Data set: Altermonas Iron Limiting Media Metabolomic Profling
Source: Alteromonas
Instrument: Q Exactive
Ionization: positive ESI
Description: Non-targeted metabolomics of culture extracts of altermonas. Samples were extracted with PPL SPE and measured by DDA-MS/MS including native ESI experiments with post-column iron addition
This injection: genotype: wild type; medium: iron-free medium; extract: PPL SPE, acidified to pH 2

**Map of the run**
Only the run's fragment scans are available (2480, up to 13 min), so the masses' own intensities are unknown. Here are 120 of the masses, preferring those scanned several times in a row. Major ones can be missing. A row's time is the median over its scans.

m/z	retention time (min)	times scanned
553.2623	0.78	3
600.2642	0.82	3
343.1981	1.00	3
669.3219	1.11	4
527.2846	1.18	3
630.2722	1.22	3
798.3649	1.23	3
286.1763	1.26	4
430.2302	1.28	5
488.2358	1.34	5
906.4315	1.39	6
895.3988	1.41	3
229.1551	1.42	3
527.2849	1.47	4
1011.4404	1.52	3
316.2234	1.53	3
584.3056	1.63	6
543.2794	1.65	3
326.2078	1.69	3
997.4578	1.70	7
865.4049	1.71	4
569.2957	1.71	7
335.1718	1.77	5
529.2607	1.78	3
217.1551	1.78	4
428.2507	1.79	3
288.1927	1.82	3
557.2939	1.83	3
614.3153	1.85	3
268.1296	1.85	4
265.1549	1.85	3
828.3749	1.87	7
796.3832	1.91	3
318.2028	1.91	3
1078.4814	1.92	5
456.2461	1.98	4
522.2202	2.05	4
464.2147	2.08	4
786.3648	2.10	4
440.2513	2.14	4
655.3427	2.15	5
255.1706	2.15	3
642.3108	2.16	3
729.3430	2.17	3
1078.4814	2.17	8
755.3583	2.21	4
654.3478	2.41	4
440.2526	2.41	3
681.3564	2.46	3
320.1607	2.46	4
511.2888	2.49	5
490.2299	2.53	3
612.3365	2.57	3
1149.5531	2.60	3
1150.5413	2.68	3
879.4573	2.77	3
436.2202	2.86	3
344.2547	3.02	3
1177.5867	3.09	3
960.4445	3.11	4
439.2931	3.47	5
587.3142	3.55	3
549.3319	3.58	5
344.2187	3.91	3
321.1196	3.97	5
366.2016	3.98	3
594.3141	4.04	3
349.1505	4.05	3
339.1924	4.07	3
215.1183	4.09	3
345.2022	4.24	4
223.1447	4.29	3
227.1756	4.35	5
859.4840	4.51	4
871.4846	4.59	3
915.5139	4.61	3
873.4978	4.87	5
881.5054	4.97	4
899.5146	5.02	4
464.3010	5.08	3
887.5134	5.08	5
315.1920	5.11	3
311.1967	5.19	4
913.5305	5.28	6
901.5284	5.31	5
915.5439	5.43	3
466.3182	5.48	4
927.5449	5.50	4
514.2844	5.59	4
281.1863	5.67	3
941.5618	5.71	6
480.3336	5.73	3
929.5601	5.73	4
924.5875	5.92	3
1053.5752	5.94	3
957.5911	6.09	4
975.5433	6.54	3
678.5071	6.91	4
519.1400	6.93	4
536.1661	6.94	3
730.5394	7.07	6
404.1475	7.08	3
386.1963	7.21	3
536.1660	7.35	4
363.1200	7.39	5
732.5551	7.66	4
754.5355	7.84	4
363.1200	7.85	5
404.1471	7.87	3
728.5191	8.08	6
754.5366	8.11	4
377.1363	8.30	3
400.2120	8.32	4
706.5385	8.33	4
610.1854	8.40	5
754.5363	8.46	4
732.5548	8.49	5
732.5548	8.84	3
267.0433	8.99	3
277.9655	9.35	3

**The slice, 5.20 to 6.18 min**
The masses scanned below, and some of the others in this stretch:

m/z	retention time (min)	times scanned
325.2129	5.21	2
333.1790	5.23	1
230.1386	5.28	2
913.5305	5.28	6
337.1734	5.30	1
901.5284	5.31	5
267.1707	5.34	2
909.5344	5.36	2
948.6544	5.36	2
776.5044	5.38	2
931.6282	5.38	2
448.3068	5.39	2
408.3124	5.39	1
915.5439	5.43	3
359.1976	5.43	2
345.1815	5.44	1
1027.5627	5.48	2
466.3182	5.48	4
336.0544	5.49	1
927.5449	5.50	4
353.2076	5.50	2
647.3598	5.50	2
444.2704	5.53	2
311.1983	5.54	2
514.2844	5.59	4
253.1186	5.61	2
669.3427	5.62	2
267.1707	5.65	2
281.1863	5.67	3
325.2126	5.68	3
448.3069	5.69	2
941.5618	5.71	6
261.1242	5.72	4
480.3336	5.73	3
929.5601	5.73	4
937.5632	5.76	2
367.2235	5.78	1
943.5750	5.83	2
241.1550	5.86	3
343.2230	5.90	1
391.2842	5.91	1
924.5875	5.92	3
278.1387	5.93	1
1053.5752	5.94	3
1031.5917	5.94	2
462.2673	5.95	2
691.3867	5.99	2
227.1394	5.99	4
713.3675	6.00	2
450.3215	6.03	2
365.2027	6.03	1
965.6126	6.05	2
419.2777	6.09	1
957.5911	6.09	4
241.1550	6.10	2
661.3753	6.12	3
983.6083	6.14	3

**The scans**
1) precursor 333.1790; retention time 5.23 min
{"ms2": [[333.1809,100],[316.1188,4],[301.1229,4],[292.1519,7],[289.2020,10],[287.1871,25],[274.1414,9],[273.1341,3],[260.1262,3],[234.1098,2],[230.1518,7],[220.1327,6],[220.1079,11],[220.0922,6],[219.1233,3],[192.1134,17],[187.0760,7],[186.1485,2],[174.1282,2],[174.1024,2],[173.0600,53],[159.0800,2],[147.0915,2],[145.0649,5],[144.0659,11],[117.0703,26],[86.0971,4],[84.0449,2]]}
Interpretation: Ion formula C16H26N2NaO4+; adduct and structure open. This ion alone may not settle the call. Estimated probability 0.96.
Peak assignments:
84.0449 C4H6NO+
86.0971 C5H12N+
117.0703 C9H9+
144.0659 C6H10NO3+ (C10H16NNaO lost)
145.0649 C10H9O+
147.0915 C9H11N2+ (C7H15NaO4 lost)
173.0600 C11H9O2+
174.1282 C12H16N+ (C4H10NNaO4 lost)
220.1327 C13H18NO2+ (C3H8NNaO2 lost)
230.1518 C13H21NNaO+ (C3H5NO3 lost)
260.1262 C13H19NNaO3+ (C3H7NO lost)
274.1414 C14H21NNaO3+ (C2H5NO lost)
292.1519 C14H23NNaO4+ (C2H3N lost)
333.1809 precursor

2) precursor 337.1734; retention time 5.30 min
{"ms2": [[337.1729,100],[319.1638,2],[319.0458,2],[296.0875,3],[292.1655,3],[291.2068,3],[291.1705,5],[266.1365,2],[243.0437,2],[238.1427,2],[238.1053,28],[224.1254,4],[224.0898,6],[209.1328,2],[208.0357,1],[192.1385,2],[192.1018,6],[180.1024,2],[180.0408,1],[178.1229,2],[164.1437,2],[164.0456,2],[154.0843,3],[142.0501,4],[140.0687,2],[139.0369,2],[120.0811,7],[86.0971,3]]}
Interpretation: Ion C15H26N2NaO5+, likely [M+Na]+ of C15H26N2O5; structure open. Estimated probability 0.99. Class: Carboxylic acids and derivatives.
Peak assignments:
86.0971 C5H12N+
120.0811 C8H10N+
139.0369 C5H8NaO3+ (C10H18N2O2 lost)
140.0687 C5H11NNaO2+ (C10H15NO3 lost)
142.0501 C6H8NO3+ (C9H18NNaO2 lost)
154.0843 C6H13NNaO2+ (C9H13NO3 lost)
164.1437 C11H18N+ (C4H8NNaO5 lost)
178.1229 C11H16NO+ (C4H10NNaO4 lost)
180.1024 C10H14NO2+ (C5H12NNaO3 lost)
192.1018 C11H14NO2+
192.1385 C12H18NO+ (C3H8NNaO4 lost)
224.0898 C9H15NNaO4+ (C6H11NO lost)
224.1254 C10H19NNaO3+ (C5H7NO2 lost)
238.1053 C10H17NNaO4+ (C5H9NO lost)
238.1427 C11H21NNaO3+ (C4H5NO2 lost)
266.1365 C12H21NNaO4+ (C3H5NO lost)
319.1638 C15H24N2NaO4+ (H2O lost)
337.1729 precursor

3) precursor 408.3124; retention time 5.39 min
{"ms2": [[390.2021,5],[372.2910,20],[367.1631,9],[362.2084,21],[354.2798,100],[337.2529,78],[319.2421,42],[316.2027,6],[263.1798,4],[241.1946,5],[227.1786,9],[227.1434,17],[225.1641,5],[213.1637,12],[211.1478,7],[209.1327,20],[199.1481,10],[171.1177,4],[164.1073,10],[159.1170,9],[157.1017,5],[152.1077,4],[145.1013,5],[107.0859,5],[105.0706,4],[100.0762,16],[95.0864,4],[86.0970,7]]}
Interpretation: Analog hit: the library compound | CC(CCC(=O)OCCN)C1CCC2C3C(O)CC4CC(O)CCC4(C)C3CC(O)C12C | [M+H]+ | delta -44.0262 | -C2H4O. That gives C24H41NO4 ([M+H]+). Treat the relationship as a lead only.
Peak assignments:
95.0864 C7H11+
100.0762 C5H10NO+
105.0706 C8H9+
107.0859 C8H11+
152.1077 C9H14NO+
157.1017 C12H13+
159.1170 C12H15+
171.1177 C13H15+
199.1481 C15H19+
209.1327 C16H17+
211.1478 C16H19+
213.1637 C16H21+
319.2421 C24H31+
337.2529 C24H33O+
354.2798 C24H36NO+ (3 H2O lost)
372.2910 C24H38NO2+ (2 H2O lost)

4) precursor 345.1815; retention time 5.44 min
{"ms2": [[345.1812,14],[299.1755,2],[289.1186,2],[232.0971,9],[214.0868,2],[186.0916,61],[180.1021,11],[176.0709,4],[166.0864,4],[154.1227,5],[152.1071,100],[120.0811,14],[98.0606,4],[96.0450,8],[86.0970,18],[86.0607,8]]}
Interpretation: Ion C19H25N2O4+, likely [M+H]+ of C19H24N2O4; structure open. Estimated probability 0.84. Class: Carboxylic acids and derivatives.
Peak assignments:
86.0607 C4H8NO+
86.0970 C5H12N+
96.0450 C5H6NO+
120.0811 C8H10N+
152.1071 C9H14NO+ (C10H11NO3 lost)
154.1227 C9H16NO+ (C10H9NO3 lost)
166.0864 C9H12NO2+ (C10H13NO2 lost)
176.0709 C10H10NO2+ (C9H15NO2 lost)
180.1021 C10H14NO2+ (C9H11NO2 lost)
186.0916 C12H12NO+ (C7H13NO3 lost)
232.0971 C13H14NO3+ (C6H11NO lost)
345.1812 precursor

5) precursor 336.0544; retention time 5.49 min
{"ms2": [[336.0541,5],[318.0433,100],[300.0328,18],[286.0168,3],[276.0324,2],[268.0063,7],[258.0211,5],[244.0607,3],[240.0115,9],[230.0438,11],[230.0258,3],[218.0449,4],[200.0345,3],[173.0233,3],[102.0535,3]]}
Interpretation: Ion C15H14NO6S+, likely [M+H]+ of C15H13NO6S; structure open. Estimated probability 0.94. Class: Carboxylic acids and derivatives.
Peak assignments:
258.0211 C13H8NO3S+ (C2H6O3 lost)
300.0328 C15H10NO4S+ (2 H2O lost)
318.0433 C15H12NO5S+ (H2O lost)
336.0541 precursor

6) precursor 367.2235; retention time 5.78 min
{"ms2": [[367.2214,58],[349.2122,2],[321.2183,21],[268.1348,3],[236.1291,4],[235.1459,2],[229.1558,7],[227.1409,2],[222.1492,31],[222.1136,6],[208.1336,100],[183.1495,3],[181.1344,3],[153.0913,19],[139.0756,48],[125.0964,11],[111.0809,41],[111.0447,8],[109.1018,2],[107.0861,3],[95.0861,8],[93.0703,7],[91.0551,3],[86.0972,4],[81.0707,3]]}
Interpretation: Ion C19H31N2O5+, likely [M+H]+ of C19H30N2O5; structure open. Estimated probability 0.86. Class: Carboxylic acids and derivatives.
Peak assignments:
93.0703 C7H9+
95.0861 C7H11+
111.0447 C6H7O2+
111.0809 C7H11O+
125.0964 C8H13O+
139.0756 C8H11O2+
153.0913 C9H13O2+
208.1336 C12H18NO2+ (C7H13NO3 lost)
222.1136 C12H16NO3+ (C7H15NO2 lost)
222.1492 C13H20NO2+ (C6H11NO3 lost)
229.1558 C11H21N2O3+ (C8H10O2 lost)
321.2183 C18H29N2O3+ (CH2O2 lost)
367.2214 precursor

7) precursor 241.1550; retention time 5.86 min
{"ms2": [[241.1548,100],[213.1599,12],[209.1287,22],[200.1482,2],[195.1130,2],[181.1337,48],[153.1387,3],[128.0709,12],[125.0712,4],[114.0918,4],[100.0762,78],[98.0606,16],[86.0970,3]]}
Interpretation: Ion C12H21N2O3+, likely [M+H]+ of C12H20N2O3; structure open. Estimated probability 0.86. Class: Carboxylic acids and derivatives.
Peak assignments:
98.0606 C5H8NO+ (C7H13NO2 lost)
100.0762 C5H10NO+ (C7H11NO2 lost)
114.0918 C6H12NO+ (C6H9NO2 lost)
125.0712 C6H9N2O+ (C6H12O2 lost)
128.0709 C6H10NO2+ (C6H11NO lost)
181.1337 C10H17N2O+ (C2H4O2 lost)
209.1287 C11H17N2O2+ (CH4O lost)
213.1599 C11H21N2O2+ (CO lost)
241.1548 precursor
Structure candidates for C12H20N2O3 [M+H]+, most likely first:
Gallaecimonamide B, COC12CCCN1C(=O)C(CC(C)C)NC2=O, p=21%
Methylcordysinin A, COC1CCC2C(=O)NC(CC(C)C)C(=O)N12, p=13%
other, p=66%

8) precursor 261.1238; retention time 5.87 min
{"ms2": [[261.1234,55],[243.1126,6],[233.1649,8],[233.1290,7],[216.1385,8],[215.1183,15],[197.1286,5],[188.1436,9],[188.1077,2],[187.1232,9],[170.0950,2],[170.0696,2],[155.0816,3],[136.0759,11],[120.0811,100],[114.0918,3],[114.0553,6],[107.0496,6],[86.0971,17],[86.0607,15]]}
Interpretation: Ion C14H17N2O3+, likely [M+H]+ of C14H16N2O3; structure open. Estimated probability 0.96. Class: Carboxylic acids and derivatives.
Peak assignments:
86.0607 C4H8NO+ (C10H9NO2 lost)
86.0971 C5H12N+ (C9H5NO3 lost)
107.0496 C7H7O+ (C7H10N2O2 lost)
114.0553 C5H8NO2+ (C9H9NO lost)
120.0811 C8H10N+ (C6H7NO3 lost)
136.0759 C8H10NO+ (C6H7NO2 lost)
187.1232 C12H15N2+ (C2H2O3 lost)
215.1183 C13H15N2O+ (CH2O2 lost)
233.1290 C13H17N2O2+ (CO lost)
243.1126 C14H15N2O2+ (H2O lost)
261.1234 precursor
Structure candidates for C14H16N2O3 [M+H]+, most likely first:
cyclo(Phe-4-Hyp), O=C1C(Cc2ccccc2)N=C(O)C2CC(O)CN12, p=26%
cyclo(-L-Phe-D-6-Hyp), O=C1C(Cc2ccccc2)N=C(O)C2(O)CCCN12, p=10%
3S-hydroxylcyclo(S-Pro-S-Phe), O=C1NC(Cc2ccccc2)C(=O)N2C(O)CCC12, p=4%
other, p=60%

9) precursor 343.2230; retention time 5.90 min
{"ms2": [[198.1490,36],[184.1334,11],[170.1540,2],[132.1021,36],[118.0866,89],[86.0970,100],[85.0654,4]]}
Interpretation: Ion C17H31N2O5+, likely [M+H]+ of C17H30N2O5; structure open. Estimated probability 1.00. Class: Carboxylic acids and derivatives.
Peak assignments:
85.0654 C5H9O+
86.0970 C5H12N+
118.0866 C5H12NO2+
132.1021 C6H14NO2+
184.1334 C10H18NO2+ (C7H13NO3 lost)
198.1490 C11H20NO2+ (C6H11NO3 lost)
Structure candidates for C17H30N2O5 [M+H]+, most likely first:
CC(C)CC(=O)C(=O)NC(CC(C)C)C(=O)NC(C(=O)O)C(C)C (in silico), p=7%
CCC(C)C(=O)C(=O)NC(CC(C)C)C(=O)NC(C(=O)O)C(C)C (in silico), p=3%
other, p=90%

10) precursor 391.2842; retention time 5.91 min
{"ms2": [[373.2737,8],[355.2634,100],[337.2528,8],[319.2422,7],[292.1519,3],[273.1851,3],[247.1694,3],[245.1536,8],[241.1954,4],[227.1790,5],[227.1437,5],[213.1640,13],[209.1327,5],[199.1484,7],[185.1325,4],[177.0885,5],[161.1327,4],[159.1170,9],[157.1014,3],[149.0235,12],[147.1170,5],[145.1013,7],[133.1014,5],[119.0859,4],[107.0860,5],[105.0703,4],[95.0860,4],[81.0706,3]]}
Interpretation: [M+H-H2O]+, C24H40O5, OC(=O)CCC(C)C1CCC2C3C(O)CC4CC(O)CCC4(C)C3CC(O)C12C, cholic acid [level 2] Could also be CC(CCC(=O)O)C1CCC2(O)C3C(O)CC4CC(O)CCC4(C)C3CCC12C. Belongs to Steroids and steroid derivatives.
Peak assignments:
81.0706 C6H9+
95.0860 C7H11+
105.0703 C8H9+
107.0860 C8H11+
119.0859 C9H11+
133.1014 C10H13+
145.1013 C11H13+
147.1170 C11H15+
149.0235 C8H5O3+
157.1014 C12H13+
159.1170 C12H15+
161.1327 C12H17+
185.1325 C14H17+
199.1484 C15H19+ (C9H20O4 lost)
209.1327 C16H17+
213.1640 C16H21+ (C8H18O4 lost)
227.1790 C17H23+ (C7H16O4 lost)
241.1954 C18H25+ (C6H14O4 lost)
245.1536 C16H21O2+ (C8H18O2 lost)
247.1694 C16H23O2+ (C8H16O2 lost)
319.2422 C24H31+
337.2528 C24H33O+ (3 H2O lost)
355.2634 C24H35O2+ (2 H2O lost)
373.2737 C24H37O3+ (H2O lost)

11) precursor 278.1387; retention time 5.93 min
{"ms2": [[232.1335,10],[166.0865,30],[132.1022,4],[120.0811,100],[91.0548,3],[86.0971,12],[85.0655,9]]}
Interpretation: Ion C15H20NO4+, likely [M+H]+ of C15H19NO4; structure open. Estimated probability 0.97. Class: Carboxylic acids and derivatives.
Peak assignments:
85.0655 C5H9O+ (C10H11NO3 lost)
86.0971 C5H12N+ (C10H8O4 lost)
120.0811 C8H10N+ (C7H10O4 lost)
132.1022 C6H14NO2+ (C9H6O2 lost)
166.0865 C9H12NO2+ (C6H8O2 lost)
232.1335 C14H18NO2+ (CH2O2 lost)
Structure candidates for C15H19NO4 [M+H]+, most likely first:
CC(C)CC(=O)C(=O)NC(Cc1ccccc1)C(=O)O (in silico), p=15%
CCC(C)C(=O)C(=O)NC(Cc1ccccc1)C(=O)O (in silico), p=3%
other, p=82%

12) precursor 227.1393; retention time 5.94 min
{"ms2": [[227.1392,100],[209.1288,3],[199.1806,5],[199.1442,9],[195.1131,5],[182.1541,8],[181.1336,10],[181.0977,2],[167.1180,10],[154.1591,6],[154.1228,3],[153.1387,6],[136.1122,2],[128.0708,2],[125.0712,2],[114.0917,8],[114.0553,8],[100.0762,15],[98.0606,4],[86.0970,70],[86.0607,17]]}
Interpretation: Ion C11H19N2O3+, likely [M+H]+ of C11H18N2O3; structure open. Estimated probability 0.85. Class: Carboxylic acids and derivatives.
Peak assignments:
86.0607 C4H8NO+ (C7H11NO2 lost)
86.0970 C5H12N+ (C6H7NO3 lost)
98.0606 C5H8NO+ (C6H11NO2 lost)
100.0762 C5H10NO+ (C6H9NO2 lost)
114.0553 C5H8NO2+ (C6H11NO lost)
114.0917 C6H12NO+ (C5H7NO2 lost)
153.1387 C9H17N2+ (C2H2O3 lost)
154.1228 C9H16NO+ (C2H3NO2 lost)
167.1180 C9H15N2O+ (C2H4O2 lost)
181.1336 C10H17N2O+ (CH2O2 lost)
195.1131 C10H15N2O2+ (CH4O lost)
199.1442 C10H19N2O2+ (CO lost)
209.1288 C11H17N2O2+ (H2O lost)
227.1392 precursor
Structure candidates for C11H18N2O3 [M+H]+, most likely first:
cyclo(L-Leu-L-4-Hyp), CC(C)CC1NC(=O)C2CC(O)CN2C1=O, p=15%
CC(C)CC1NC(=O)C2C(O)CCN2C1=O, p=11%
CCC(C)C1NC(=O)C2CC(O)CN2C1=O, p=6%
CCC(C)C1NC(=O)C2C(O)CCN2C1=O, p=4%
CC(C)CC1N=C(O)C2CCC(O)N2C1=O, p=3%
other, p=61%

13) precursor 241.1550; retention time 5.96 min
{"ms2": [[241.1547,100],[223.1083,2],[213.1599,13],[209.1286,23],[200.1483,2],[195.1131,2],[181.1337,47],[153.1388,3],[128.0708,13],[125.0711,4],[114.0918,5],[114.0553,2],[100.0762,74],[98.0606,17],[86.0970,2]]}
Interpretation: Ion C12H21N2O3+, likely [M+H]+ of C12H20N2O3; structure open. Estimated probability 0.86. Class: Carboxylic acids and derivatives.
Peak assignments:
98.0606 C5H8NO+ (C7H13NO2 lost)
100.0762 C5H10NO+ (C7H11NO2 lost)
114.0918 C6H12NO+ (C6H9NO2 lost)
125.0711 C6H9N2O+ (C6H12O2 lost)
128.0708 C6H10NO2+ (C6H11NO lost)
153.1388 C9H17N2+ (C3H4O3 lost)
181.1337 C10H17N2O+ (C2H4O2 lost)
209.1286 C11H17N2O2+ (CH4O lost)
213.1599 C11H21N2O2+ (CO lost)
241.1547 precursor
Structure candidates for C12H20N2O3 [M+H]+, most likely first:
Gallaecimonamide B, COC12CCCN1C(=O)C(CC(C)C)NC2=O, p=21%
Methylcordysinin A, COC1CCC2C(=O)NC(CC(C)C)C(=O)N12, p=13%
other, p=66%

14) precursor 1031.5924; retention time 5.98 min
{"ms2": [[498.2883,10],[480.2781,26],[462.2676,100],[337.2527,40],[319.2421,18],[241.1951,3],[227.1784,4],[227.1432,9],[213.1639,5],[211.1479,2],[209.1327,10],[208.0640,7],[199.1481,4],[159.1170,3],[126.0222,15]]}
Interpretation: Ion formula C52H91N2O14S2+; adduct and structure open. Estimated probability 1.00. Class: Steroids and steroid derivatives.
Peak assignments:
126.0222 C2H8NO3S+
208.0640 C7H14NO4S+
213.1639 C16H21+
227.1432 C16H19O+
462.2676 C26H40NO4S+

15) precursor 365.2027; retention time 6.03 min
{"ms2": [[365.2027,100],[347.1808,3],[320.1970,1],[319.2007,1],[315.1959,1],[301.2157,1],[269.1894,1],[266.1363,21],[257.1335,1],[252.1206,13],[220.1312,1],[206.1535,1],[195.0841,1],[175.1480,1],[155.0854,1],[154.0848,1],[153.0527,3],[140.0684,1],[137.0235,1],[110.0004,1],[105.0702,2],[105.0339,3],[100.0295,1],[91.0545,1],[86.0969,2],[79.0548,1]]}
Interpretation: Fragments with one fitting formula: 105.0702 C8H9+, 86.0969 C5H12N+. Formula candidates: C14H29N4O7+ 0.09.

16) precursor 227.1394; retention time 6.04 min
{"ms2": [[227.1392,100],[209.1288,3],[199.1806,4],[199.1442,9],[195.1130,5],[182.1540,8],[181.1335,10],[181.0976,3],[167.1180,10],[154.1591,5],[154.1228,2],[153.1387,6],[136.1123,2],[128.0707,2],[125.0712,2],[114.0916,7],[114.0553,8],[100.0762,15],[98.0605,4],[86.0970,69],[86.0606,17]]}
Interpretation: Ion formula C11H19N2O3+; adduct and structure open. Estimated probability 1.00.
Peak assignments:
86.0606 C4H8NO+ (C7H11NO2 lost)
86.0970 C5H12N+ (C6H7NO3 lost)
98.0605 C5H8NO+ (C6H11NO2 lost)
100.0762 C5H10NO+ (C6H9NO2 lost)
114.0553 C5H8NO2+ (C6H11NO lost)
114.0916 C6H12NO+ (C5H7NO2 lost)
153.1387 C9H17N2+ (C2H2O3 lost)
167.1180 C9H15N2O+ (C2H4O2 lost)
181.0976 C9H13N2O2+ (C2H6O lost)
181.1335 C10H17N2O+ (CH2O2 lost)
195.1130 C10H15N2O2+ (CH4O lost)
199.1442 C10H19N2O2+ (CO lost)
227.1392 precursor

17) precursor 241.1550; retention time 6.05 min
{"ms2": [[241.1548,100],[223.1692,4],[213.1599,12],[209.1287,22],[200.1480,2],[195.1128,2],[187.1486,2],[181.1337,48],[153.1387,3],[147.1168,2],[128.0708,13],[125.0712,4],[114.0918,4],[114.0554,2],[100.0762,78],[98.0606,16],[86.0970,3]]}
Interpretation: Ion C12H21N2O3+, likely [M+H]+ of C12H20N2O3; structure open. Estimated probability 0.86. Class: Carboxylic acids and derivatives.
Peak assignments:
98.0606 C5H8NO+ (C7H13NO2 lost)
100.0762 C5H10NO+ (C7H11NO2 lost)
114.0918 C6H12NO+ (C6H9NO2 lost)
125.0712 C6H9N2O+ (C6H12O2 lost)
128.0708 C6H10NO2+ (C6H11NO lost)
181.1337 C10H17N2O+ (C2H4O2 lost)
209.1287 C11H17N2O2+ (CH4O lost)
213.1599 C11H21N2O2+ (CO lost)
241.1548 precursor
Structure candidates for C12H20N2O3 [M+H]+, most likely first:
Gallaecimonamide B, COC12CCCN1C(=O)C(CC(C)C)NC2=O, p=21%
Methylcordysinin A, COC1CCC2C(=O)NC(CC(C)C)C(=O)N12, p=13%
other, p=66%

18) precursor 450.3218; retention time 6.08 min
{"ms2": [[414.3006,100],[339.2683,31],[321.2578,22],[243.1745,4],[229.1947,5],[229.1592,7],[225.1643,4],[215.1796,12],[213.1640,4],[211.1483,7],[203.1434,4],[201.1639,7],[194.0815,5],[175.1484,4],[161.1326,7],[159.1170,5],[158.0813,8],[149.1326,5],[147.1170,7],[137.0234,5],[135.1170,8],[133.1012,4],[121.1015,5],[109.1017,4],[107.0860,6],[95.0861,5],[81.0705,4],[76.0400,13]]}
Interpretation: [M+H]+ of C26H43NO5: Glycoursodeoxycholic acid, CC(CCC(=O)NCC(=O)O)C1CCC2C3C(O)CC4CC(O)CCC4(C)C3CCC12C, or an isomer much like it. Estimated probability 0.98. Class: Steroids and steroid derivatives.
Peak assignments:
76.0400 C2H6NO2+
81.0705 C6H9+
95.0861 C7H11+
107.0860 C8H11+
109.1017 C8H13+
121.1015 C9H13+
133.1012 C10H13+
135.1170 C10H15+
137.0234 C7H5O3+
147.1170 C11H15+
149.1326 C11H17+
158.0813 C7H12NO3+
159.1170 C12H15+
161.1326 C12H17+
175.1484 C13H19+
194.0815 C10H12NO3+
201.1639 C15H21+
203.1434 C14H19O+
211.1483 C16H19+
213.1640 C16H21+
215.1796 C16H23+
225.1643 C17H21+
229.1592 C16H21O+
229.1947 C17H25+
243.1745 C17H23O+
321.2578 C24H33+
339.2683 C24H35O+
414.3006 C26H40NO3+ (2 H2O lost)

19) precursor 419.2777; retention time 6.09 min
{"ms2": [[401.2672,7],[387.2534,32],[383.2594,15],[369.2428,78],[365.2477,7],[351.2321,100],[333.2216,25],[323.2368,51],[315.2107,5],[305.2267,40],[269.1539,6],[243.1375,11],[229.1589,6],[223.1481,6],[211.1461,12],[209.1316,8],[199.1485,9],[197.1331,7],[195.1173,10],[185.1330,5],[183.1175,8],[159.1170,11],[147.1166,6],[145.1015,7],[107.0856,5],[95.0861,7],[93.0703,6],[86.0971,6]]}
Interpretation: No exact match. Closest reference: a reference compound, CC(CCC(=O)OCC=CCO)C1CCC2C3C(=O)CC4CC(O)CCC4(C)C3CC(=O)C12C ([M+H]+ 475.3054), shifted by -56.0262 (-C3H4O). So [M+H]+ of C25H38O5.
Peak assignments:
93.0703 C7H9+
95.0861 C7H11+
107.0856 C8H11+
145.1015 C11H13+
147.1166 C11H15+
159.1170 C12H15+
183.1175 C14H15+
185.1330 C14H17+
195.1173 C15H15+
197.1331 C15H17+
199.1485 C15H19+
223.1481 C17H19+
229.1589 C16H21O+ (C9H18O4 lost)
243.1375 C16H19O2+ (C9H20O3 lost)
305.2267 C23H29+
315.2107 C24H27+
323.2368 C23H31O+
333.2216 C24H29O+
351.2321 C24H31O2+
369.2428 C24H33O3+
387.2534 C24H35O4+ (CH4O lost)
401.2672 C25H37O4+ (H2O lost)

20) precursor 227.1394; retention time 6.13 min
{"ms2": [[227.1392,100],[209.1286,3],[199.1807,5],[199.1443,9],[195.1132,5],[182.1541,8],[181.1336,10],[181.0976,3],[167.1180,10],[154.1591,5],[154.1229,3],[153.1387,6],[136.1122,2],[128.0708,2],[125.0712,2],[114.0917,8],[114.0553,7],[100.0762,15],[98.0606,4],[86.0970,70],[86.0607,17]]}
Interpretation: Ion formula C11H19N2O3+; adduct and structure open. Estimated probability 1.00. Class: Carboxylic acids and derivatives.
Peak assignments:
86.0607 C4H8NO+ (C7H11NO2 lost)
86.0970 C5H12N+ (C6H7NO3 lost)
98.0606 C5H8NO+ (C6H11NO2 lost)
100.0762 C5H10NO+ (C6H9NO2 lost)
114.0553 C5H8NO2+ (C6H11NO lost)
114.0917 C6H12NO+ (C5H7NO2 lost)
153.1387 C9H17N2+ (C2H2O3 lost)
167.1180 C9H15N2O+ (C2H4O2 lost)
181.0976 C9H13N2O2+ (C2H6O lost)
181.1336 C10H17N2O+ (CH2O2 lost)
195.1132 C10H15N2O2+ (CH4O lost)
199.1443 C10H19N2O2+ (CO lost)
209.1286 C11H17N2O2+ (H2O lost)
227.1392 precursor

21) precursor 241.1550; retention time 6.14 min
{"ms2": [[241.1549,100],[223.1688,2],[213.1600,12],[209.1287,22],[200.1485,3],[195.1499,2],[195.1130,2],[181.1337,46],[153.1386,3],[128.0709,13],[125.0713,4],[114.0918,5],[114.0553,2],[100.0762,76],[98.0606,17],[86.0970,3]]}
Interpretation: Ion C12H21N2O3+, likely [M+H]+ of C12H20N2O3; structure open. Estimated probability 0.86. Class: Carboxylic acids and derivatives.
Peak assignments:
98.0606 C5H8NO+ (C7H13NO2 lost)
100.0762 C5H10NO+ (C7H11NO2 lost)
114.0918 C6H12NO+ (C6H9NO2 lost)
125.0713 C6H9N2O+ (C6H12O2 lost)
128.0709 C6H10NO2+ (C6H11NO lost)
181.1337 C10H17N2O+ (C2H4O2 lost)
209.1287 C11H17N2O2+ (CH4O lost)
213.1600 C11H21N2O2+ (CO lost)
241.1549 precursor
Structure candidates for C12H20N2O3 [M+H]+, most likely first:
Gallaecimonamide B, COC12CCCN1C(=O)C(CC(C)C)NC2=O, p=21%
Methylcordysinin A, COC1CCC2C(=O)NC(CC(C)C)C(=O)N12, p=13%
other, p=66%

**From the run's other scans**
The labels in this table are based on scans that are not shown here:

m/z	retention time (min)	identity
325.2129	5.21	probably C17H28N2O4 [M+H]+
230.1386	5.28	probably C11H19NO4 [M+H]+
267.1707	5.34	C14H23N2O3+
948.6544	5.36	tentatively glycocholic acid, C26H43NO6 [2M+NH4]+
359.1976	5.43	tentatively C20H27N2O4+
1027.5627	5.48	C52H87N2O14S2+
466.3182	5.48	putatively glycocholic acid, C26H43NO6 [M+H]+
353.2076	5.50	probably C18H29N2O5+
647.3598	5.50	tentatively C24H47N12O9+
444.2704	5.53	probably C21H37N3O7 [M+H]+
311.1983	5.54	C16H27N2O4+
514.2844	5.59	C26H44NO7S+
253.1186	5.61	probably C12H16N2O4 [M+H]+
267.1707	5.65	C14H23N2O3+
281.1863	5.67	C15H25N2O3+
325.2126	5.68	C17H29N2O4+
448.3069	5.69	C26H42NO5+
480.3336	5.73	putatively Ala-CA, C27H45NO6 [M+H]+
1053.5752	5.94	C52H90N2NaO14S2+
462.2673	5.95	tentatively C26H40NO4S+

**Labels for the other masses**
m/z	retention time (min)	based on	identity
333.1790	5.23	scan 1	probably C16H26N2NaO4+
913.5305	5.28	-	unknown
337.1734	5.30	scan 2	probably C15H26N2O5 [M+Na]+
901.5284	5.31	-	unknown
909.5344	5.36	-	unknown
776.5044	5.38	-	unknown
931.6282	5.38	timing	probably [2M+H]+ of the molecule that gives 948.6544 (tentatively glycocholic acid)
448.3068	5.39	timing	probably [M+H-H2O]+ of the molecule that gives 948.6544 (tentatively glycocholic acid)
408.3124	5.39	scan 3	probably C24H41NO4 [M+H]+
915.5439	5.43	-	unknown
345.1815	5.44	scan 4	probably C19H24N2O4 [M+H]+
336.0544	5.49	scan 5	probably C15H13NO6S [M+H]+
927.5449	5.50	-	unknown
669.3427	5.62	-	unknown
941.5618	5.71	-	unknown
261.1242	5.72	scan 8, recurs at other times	probably C14H16N2O3 [M+H]+ (perhaps background, or a peak's tail)
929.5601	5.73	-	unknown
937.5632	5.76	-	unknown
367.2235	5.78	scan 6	probably C19H30N2O5 [M+H]+
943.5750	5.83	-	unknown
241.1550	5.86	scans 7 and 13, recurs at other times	probably C12H20N2O3 [M+H]+ (perhaps background, or a peak's tail)
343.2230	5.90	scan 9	probably C17H30N2O5 [M+H]+
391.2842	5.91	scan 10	putatively cholic acid or an isomer, C24H40O5 [M+H-H2O]+
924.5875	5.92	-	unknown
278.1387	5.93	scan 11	probably C15H19NO4 [M+H]+
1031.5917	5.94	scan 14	C52H91N2O14S2+
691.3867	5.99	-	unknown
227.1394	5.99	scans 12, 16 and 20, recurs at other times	probably C11H18N2O3 [M+H]+ (perhaps background, or a peak's tail)
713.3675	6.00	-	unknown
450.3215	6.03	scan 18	Glycoursodeoxycholic acid or an isomer, C26H43NO5 [M+H]+
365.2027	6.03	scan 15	unknown
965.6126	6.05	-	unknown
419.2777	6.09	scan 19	probably C25H38O5 [M+H]+
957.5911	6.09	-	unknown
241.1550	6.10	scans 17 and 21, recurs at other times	probably C12H20N2O3 [M+H]+ (perhaps background, or a peak's tail)
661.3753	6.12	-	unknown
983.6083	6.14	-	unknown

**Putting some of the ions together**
- At 5.36 min, 3 masses probably come from one molecule, tentatively glycocholic acid (C26H43NO6): 948.6544 [2M+NH4]+, 448.3068 [M+H-H2O]+ and 931.6282 [2M+H]+.